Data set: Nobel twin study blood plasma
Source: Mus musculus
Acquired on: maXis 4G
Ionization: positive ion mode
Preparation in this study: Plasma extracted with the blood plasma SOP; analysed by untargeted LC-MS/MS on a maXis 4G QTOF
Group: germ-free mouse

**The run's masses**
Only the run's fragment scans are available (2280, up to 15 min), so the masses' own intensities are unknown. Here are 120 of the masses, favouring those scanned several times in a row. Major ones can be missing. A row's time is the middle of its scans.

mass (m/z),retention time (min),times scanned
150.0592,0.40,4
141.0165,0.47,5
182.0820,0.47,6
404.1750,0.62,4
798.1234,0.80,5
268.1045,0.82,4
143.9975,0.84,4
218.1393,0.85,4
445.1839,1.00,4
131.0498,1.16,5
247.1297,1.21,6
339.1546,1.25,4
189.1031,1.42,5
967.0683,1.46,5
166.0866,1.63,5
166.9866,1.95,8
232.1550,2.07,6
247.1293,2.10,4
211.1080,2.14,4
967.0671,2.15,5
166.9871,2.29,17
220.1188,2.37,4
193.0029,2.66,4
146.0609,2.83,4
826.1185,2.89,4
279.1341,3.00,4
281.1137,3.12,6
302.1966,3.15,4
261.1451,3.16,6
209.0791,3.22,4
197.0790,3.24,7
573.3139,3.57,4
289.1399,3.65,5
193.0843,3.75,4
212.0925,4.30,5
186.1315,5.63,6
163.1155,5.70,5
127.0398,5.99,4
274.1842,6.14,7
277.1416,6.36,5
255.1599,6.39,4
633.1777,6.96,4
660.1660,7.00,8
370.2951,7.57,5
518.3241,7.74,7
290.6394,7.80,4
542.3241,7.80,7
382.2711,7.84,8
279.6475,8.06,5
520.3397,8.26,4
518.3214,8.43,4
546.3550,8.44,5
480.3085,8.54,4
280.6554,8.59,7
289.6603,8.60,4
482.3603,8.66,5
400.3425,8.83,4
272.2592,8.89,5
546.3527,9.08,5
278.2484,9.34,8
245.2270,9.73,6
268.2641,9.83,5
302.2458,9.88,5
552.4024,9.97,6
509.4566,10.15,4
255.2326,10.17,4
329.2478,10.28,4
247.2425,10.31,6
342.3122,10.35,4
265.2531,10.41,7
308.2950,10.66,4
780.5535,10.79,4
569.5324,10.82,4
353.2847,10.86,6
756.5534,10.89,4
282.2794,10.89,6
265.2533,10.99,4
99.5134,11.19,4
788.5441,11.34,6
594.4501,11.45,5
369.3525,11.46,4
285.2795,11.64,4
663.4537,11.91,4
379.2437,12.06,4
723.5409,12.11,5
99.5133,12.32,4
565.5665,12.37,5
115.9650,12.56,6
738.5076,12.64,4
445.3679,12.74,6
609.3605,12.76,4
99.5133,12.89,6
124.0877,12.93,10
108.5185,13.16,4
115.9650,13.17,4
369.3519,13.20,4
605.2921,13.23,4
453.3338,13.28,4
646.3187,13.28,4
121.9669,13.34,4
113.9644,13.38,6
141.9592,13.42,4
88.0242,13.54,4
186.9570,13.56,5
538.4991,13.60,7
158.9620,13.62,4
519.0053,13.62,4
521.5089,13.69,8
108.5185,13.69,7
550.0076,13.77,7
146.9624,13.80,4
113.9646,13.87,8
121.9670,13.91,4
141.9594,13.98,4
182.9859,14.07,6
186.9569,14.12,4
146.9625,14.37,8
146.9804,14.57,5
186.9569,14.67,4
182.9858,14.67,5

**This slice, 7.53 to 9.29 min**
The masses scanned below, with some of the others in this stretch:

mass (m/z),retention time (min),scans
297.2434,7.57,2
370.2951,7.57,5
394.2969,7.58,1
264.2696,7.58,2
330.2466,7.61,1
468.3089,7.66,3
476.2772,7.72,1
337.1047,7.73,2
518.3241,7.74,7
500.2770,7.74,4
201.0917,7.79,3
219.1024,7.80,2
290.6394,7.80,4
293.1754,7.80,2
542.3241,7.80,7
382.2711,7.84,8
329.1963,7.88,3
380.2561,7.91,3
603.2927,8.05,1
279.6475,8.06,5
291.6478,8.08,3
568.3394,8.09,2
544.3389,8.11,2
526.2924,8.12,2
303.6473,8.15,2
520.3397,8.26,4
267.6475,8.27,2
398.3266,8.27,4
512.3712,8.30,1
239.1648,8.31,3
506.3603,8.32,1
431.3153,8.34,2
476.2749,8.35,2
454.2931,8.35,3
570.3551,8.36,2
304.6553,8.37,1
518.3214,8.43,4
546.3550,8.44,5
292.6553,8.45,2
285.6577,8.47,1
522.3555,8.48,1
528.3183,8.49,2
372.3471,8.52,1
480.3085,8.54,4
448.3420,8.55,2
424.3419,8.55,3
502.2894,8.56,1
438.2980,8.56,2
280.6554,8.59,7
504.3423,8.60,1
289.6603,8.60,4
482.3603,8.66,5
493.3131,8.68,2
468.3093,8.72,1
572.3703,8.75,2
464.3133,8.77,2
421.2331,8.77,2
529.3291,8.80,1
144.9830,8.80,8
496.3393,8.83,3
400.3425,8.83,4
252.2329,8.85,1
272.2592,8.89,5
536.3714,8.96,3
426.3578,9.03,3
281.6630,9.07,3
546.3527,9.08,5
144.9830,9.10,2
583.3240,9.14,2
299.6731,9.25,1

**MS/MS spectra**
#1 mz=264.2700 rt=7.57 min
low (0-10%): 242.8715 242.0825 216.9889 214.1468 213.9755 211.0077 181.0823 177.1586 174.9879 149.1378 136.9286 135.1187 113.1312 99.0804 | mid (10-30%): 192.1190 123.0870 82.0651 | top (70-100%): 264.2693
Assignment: By mass alone: 82.0651 C5H8N+. No formula scored well. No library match.

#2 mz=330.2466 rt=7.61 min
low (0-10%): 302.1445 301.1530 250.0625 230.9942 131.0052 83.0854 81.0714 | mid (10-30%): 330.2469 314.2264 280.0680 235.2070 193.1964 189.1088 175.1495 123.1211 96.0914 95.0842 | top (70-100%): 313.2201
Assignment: By mass alone: 83.0854 C6H11+. Tentative formulas, best first: C18H36NO2S+ 0.22. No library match.

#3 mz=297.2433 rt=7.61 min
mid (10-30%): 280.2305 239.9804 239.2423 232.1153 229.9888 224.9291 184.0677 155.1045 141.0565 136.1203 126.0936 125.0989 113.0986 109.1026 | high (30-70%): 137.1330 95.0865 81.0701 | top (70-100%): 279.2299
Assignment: Best ion formula, uncertain: C18H33O3+. Some main peaks are unassigned, so the spectrum may be mixed.

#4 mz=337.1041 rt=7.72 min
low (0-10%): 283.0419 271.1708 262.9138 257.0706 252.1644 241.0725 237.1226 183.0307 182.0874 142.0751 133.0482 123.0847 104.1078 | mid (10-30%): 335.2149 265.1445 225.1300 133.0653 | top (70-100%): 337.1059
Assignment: By mass alone: 104.1078 C5H14NO+. Often a marker: 104.1078 (choline); isomers are possible. No formula scored well. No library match.

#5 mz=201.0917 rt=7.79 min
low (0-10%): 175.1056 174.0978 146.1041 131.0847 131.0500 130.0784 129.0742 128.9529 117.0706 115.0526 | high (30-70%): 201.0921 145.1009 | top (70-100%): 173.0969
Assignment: Best ion formula, uncertain: C13H13O2+. This ion alone may not settle the call.
Peak assignments:
- 201.0921 precursor
- 173.0969 C12H13O+ (CO lost)

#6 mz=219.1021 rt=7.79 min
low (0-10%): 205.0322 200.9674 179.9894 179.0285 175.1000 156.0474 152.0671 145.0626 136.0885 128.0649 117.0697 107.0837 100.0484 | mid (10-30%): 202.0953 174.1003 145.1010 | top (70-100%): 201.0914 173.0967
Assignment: Best ion formula, uncertain: C13H15O3+. This ion alone may not settle the call.
Peak assignments:
- 201.0914 C13H13O2+ (H2O lost)
- 173.0967 C12H13O+ (CH2O2 lost)
- 145.1010 C11H13+ (C2H2O3 lost)
- 117.0697 C9H9+

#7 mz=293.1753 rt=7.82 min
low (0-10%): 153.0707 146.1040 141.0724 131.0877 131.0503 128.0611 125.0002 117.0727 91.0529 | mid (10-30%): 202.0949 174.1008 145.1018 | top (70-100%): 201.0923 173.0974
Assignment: By mass alone: 145.1018 C11H13+. Tentative formulas, best first: C17H25O4+ 0.31. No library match.

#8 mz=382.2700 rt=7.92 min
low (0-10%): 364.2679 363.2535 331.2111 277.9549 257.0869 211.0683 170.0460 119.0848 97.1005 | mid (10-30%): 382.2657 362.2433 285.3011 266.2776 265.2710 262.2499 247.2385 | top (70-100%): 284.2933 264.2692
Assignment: Best ion formula, uncertain: C18H41NO5P+. A better scan would help confirm this.

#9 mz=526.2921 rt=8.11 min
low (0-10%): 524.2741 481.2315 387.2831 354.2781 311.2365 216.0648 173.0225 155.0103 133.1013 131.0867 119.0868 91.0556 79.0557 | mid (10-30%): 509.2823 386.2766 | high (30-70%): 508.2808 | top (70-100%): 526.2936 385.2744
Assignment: lysophosphatidylethanolamine; LPE 22:6; C27H44NO7P; [M+H]+. Double-bond position and branching are not determined.
Peak assignments:
- 526.2936 precursor
- 311.2365 C15H36O4P+
- 216.0648 C5H15NO6P+
- 173.0225 C3H10O6P+
- 155.0103 C3H8O5P+
- 133.1013 C10H13+
- 131.0867 C10H11+
- 119.0868 C9H11+
- 91.0556 C7H7+
- 79.0557 C6H7+

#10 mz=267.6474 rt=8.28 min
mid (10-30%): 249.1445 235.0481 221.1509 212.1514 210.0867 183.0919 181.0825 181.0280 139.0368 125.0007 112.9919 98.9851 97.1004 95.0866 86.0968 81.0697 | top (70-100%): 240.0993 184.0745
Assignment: No formula scored well. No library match.

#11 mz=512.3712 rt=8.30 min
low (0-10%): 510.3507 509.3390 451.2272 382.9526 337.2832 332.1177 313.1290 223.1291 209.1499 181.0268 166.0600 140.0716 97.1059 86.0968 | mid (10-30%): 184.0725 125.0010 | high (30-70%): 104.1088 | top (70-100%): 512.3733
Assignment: Ion C25H55NO7P+, likely [M+H]+ of C25H54NO7P; structure open.

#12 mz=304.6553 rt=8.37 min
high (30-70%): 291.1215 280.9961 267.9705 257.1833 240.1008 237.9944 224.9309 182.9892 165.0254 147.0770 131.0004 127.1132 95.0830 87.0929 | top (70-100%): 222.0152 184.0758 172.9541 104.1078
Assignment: By mass alone: 104.1078 C5H14NO+. Often a marker: 104.1078 (choline); isomers are possible. No formula scored well. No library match.

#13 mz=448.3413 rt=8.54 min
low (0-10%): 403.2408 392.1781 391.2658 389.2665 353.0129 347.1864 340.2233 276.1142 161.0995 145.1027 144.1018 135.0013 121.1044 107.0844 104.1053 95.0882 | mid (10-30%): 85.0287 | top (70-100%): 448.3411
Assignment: By mass alone: 85.0287 C4H5O2+. No formula scored well. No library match.

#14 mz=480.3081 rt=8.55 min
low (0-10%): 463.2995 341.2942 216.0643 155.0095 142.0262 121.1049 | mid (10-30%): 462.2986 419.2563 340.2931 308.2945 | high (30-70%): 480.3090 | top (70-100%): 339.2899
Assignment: LPE 18:1, C23H46NO7P, [M+H]+; lysophosphatidylethanolamine by its class-specific fragments. Double-bond position and branching are not determined.
Peak assignments:
- 480.3090 precursor
- 462.2986 C23H45NO6P+ (H2O lost)
- 419.2563 C21H40O6P+ (C2H7NO lost)
- 339.2899 C21H39O3+
- 216.0643 C5H15NO6P+

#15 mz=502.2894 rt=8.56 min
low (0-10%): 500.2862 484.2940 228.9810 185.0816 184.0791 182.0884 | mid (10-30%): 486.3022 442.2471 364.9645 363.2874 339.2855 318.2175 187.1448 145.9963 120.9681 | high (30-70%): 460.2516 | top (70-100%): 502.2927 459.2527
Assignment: Elutes with scan 14, and the two masses fit one molecule, C23H46NO7P, as [M+H]+ there and [M+Na]+ here. Likely the lipid LPE 18:1 (C23H46NO7P, [M+Na]+).

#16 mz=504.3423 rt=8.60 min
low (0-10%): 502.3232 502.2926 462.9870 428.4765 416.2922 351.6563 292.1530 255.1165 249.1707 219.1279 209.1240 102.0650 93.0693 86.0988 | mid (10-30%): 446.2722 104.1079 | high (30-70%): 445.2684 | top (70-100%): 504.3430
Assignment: Composition C24H52NNaO6P+; not identified further.

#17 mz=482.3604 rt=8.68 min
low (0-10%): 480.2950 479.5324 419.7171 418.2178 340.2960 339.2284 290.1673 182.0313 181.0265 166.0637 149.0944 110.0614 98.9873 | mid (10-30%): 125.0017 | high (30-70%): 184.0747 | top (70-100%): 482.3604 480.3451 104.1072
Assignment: Likely the lipid LPC O-16:0 (C24H52NO6P, [M+H]+). A better scan would help confirm this.
Peak assignments:
- 482.3604 precursor
- 184.0747 C5H15NO4P+
- 181.0265 C5H10O5P+
- 166.0637 C5H13NO3P+
- 110.0614 C6H8NO+
- 104.1072 C5H14NO+

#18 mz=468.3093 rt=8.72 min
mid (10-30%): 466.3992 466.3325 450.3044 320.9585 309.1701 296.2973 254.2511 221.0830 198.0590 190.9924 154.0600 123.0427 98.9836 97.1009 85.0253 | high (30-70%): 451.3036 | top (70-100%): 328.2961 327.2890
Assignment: LPE 17:0, C22H46NO7P, [M+H]+; lysophosphatidylethanolamine by its class-specific fragments. Branching and the place of the chain on the backbone are not determined.
Peak assignments:
- 296.2973 C19H38NO+
- 221.0830 C12H13O4+
- 97.1009 C7H13+

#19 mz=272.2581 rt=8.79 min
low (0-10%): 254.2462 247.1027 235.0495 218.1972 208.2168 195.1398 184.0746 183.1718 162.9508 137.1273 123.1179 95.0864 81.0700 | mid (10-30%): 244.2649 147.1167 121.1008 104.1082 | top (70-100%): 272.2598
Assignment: Composition C16H34NO2+; not identified further.

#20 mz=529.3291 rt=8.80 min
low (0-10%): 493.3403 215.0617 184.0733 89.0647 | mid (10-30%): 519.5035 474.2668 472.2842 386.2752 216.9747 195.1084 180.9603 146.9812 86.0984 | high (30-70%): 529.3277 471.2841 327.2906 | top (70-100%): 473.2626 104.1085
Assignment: No formula scored well. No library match.

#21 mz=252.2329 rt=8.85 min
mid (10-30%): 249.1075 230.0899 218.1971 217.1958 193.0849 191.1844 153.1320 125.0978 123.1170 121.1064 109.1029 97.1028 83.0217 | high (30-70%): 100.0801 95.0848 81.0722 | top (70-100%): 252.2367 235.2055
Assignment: By mass alone: 123.1170 C9H15+. No formula scored well. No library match.

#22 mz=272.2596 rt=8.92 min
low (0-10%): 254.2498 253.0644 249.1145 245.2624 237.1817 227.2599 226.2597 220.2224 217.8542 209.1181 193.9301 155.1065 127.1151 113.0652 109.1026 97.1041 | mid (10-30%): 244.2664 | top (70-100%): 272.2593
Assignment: Best ion formula, uncertain: C16H34NO2+. A better scan would help confirm this.

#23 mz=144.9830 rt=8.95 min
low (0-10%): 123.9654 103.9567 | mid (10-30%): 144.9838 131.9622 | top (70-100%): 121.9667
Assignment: Likely chromium adduct ion: CrC2H7NO3+. A better scan would help confirm this.

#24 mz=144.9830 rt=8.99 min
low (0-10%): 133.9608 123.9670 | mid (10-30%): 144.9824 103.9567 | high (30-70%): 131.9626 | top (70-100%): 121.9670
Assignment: Likely chromium adduct ion: CrC2H7NO3+. A better scan would help confirm this.

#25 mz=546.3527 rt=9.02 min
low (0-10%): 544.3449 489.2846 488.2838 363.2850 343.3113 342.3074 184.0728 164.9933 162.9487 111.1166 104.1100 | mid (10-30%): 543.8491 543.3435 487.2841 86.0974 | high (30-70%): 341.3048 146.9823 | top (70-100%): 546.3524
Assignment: By mass alone: 86.0974 C5H12N+. No formula scored well. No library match.

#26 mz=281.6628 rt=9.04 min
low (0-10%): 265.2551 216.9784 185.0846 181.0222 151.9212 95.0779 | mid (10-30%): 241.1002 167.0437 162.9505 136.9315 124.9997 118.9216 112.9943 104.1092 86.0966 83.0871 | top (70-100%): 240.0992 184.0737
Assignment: No formula scored well. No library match.

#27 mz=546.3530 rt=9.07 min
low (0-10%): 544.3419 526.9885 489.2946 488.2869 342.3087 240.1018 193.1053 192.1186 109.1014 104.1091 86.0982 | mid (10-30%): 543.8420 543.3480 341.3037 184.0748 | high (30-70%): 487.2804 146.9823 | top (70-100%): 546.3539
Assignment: Likely the lipid LPC 18:0 (C26H54NO7P, [M+Na]+).

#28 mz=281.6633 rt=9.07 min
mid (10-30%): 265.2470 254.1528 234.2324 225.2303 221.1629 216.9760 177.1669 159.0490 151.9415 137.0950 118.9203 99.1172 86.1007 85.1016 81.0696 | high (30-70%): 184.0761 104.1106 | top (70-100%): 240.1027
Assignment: No formula scored well. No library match.

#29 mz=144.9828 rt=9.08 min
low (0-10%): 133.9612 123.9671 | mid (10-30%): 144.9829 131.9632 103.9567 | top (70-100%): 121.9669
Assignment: Best ion formula, uncertain: C5H2N2NaS+. This spectrum alone may not be enough to confirm it. Some main peaks are unassigned, so the spectrum may be mixed.

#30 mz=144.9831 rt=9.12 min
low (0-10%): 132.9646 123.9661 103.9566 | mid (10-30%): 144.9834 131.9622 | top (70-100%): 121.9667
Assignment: Best ion formula, uncertain: C5H2N2NaS+. This spectrum alone may not be enough to confirm it. Some main peaks are unassigned, so the spectrum may be mixed.

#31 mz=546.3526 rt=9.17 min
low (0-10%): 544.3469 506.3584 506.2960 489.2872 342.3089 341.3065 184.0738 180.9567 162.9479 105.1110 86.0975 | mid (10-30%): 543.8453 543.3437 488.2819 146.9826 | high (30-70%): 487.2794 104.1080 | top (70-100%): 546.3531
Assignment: Tentatively the lipid LPC 18:0 (C26H54NO7P, [M+Na]+).

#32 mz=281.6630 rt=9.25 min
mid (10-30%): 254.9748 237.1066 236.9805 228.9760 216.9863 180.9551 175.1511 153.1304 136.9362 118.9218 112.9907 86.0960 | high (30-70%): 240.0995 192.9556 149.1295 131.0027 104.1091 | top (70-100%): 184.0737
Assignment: No formula scored well. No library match.

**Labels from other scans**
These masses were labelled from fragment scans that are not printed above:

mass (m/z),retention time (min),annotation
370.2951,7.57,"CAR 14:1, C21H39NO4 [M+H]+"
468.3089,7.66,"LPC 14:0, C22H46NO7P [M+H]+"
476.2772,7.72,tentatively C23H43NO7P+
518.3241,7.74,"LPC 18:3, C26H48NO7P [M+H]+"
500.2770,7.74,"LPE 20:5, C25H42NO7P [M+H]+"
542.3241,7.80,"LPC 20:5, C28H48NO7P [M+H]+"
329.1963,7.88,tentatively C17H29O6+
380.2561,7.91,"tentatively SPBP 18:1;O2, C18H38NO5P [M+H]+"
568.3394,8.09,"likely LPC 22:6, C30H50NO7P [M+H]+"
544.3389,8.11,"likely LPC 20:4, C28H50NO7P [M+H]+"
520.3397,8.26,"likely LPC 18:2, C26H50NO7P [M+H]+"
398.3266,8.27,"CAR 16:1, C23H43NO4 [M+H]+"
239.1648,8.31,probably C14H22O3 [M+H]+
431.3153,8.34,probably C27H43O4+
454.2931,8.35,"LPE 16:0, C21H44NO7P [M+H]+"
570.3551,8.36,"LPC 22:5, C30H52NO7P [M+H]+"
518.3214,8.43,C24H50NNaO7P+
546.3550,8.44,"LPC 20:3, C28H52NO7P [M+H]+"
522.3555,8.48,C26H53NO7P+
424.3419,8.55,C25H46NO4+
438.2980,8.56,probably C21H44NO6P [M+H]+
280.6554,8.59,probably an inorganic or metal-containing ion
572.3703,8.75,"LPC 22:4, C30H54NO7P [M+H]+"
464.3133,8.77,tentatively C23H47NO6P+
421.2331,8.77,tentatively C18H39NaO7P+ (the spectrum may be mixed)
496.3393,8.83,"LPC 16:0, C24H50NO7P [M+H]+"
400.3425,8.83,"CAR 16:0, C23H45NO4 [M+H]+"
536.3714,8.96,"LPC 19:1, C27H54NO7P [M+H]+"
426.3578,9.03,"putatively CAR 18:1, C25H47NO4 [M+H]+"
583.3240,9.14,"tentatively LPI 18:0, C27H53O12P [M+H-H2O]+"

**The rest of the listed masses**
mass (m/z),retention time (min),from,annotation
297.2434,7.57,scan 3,tentatively C18H33O3+ (the spectrum may be mixed)
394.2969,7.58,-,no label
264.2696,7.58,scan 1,no label
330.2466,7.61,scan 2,no label
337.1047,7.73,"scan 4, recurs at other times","no label (perhaps background, or a peak's tail)"
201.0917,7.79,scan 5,tentatively C13H13O2+
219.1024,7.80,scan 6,tentatively C13H15O3+
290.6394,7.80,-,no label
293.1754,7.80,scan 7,no label
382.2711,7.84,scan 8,tentatively C18H41NO5P+
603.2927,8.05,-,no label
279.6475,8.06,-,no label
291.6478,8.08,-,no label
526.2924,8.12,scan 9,"LPE 22:6, C27H44NO7P [M+H]+"
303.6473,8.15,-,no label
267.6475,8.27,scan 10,no label
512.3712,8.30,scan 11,probably C25H54NO7P [M+H]+
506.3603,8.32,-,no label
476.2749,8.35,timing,probably [M+Na]+ of the molecule that gives 454.2931 (LPE 16:0)
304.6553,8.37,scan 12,no label
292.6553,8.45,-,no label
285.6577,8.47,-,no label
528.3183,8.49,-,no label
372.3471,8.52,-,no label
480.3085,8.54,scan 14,"LPE 18:1, C23H46NO7P [M+H]+"
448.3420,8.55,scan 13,no label
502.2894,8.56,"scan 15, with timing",probably [M+Na]+ of the molecule that gives 480.3085 (LPE 18:1)
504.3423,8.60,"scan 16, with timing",probably [M+Na]+ of the molecule that gives 482.3603 (likely LPC O-16:0)
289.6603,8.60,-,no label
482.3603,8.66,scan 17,"likely LPC O-16:0, C24H52NO6P [M+H]+"
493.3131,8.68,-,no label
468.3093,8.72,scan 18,"LPE 17:0, C22H46NO7P [M+H]+"
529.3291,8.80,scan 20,no label
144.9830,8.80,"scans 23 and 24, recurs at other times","probably a chromium adduct ion (perhaps background, or a peak's tail)"
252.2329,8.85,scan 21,no label
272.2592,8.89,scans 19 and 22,probably C16H34NO2+
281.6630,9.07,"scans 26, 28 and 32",no label
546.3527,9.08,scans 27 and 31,"likely LPC 18:0, C26H54NO7P [M+Na]+"
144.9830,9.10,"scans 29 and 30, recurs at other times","tentatively C5H2N2NaS+ (the spectrum may be mixed) (perhaps background, or a peak's tail)"
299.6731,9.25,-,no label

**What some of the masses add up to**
- At 8.35 min, 2 masses probably come from one molecule, LPE 16:0 (C21H44NO7P): 454.2931 [M+H]+ and 476.2749 [M+Na]+.
- At 8.54 min, 2 masses probably come from one molecule, LPE 18:1 (C23H46NO7P): 480.3085 [M+H]+ and 502.2894 [M+Na]+.
- At 8.66 min, 2 masses probably come from one molecule, likely LPC O-16:0 (C24H52NO6P): 482.3603 [M+H]+ and 504.3423 [M+Na]+.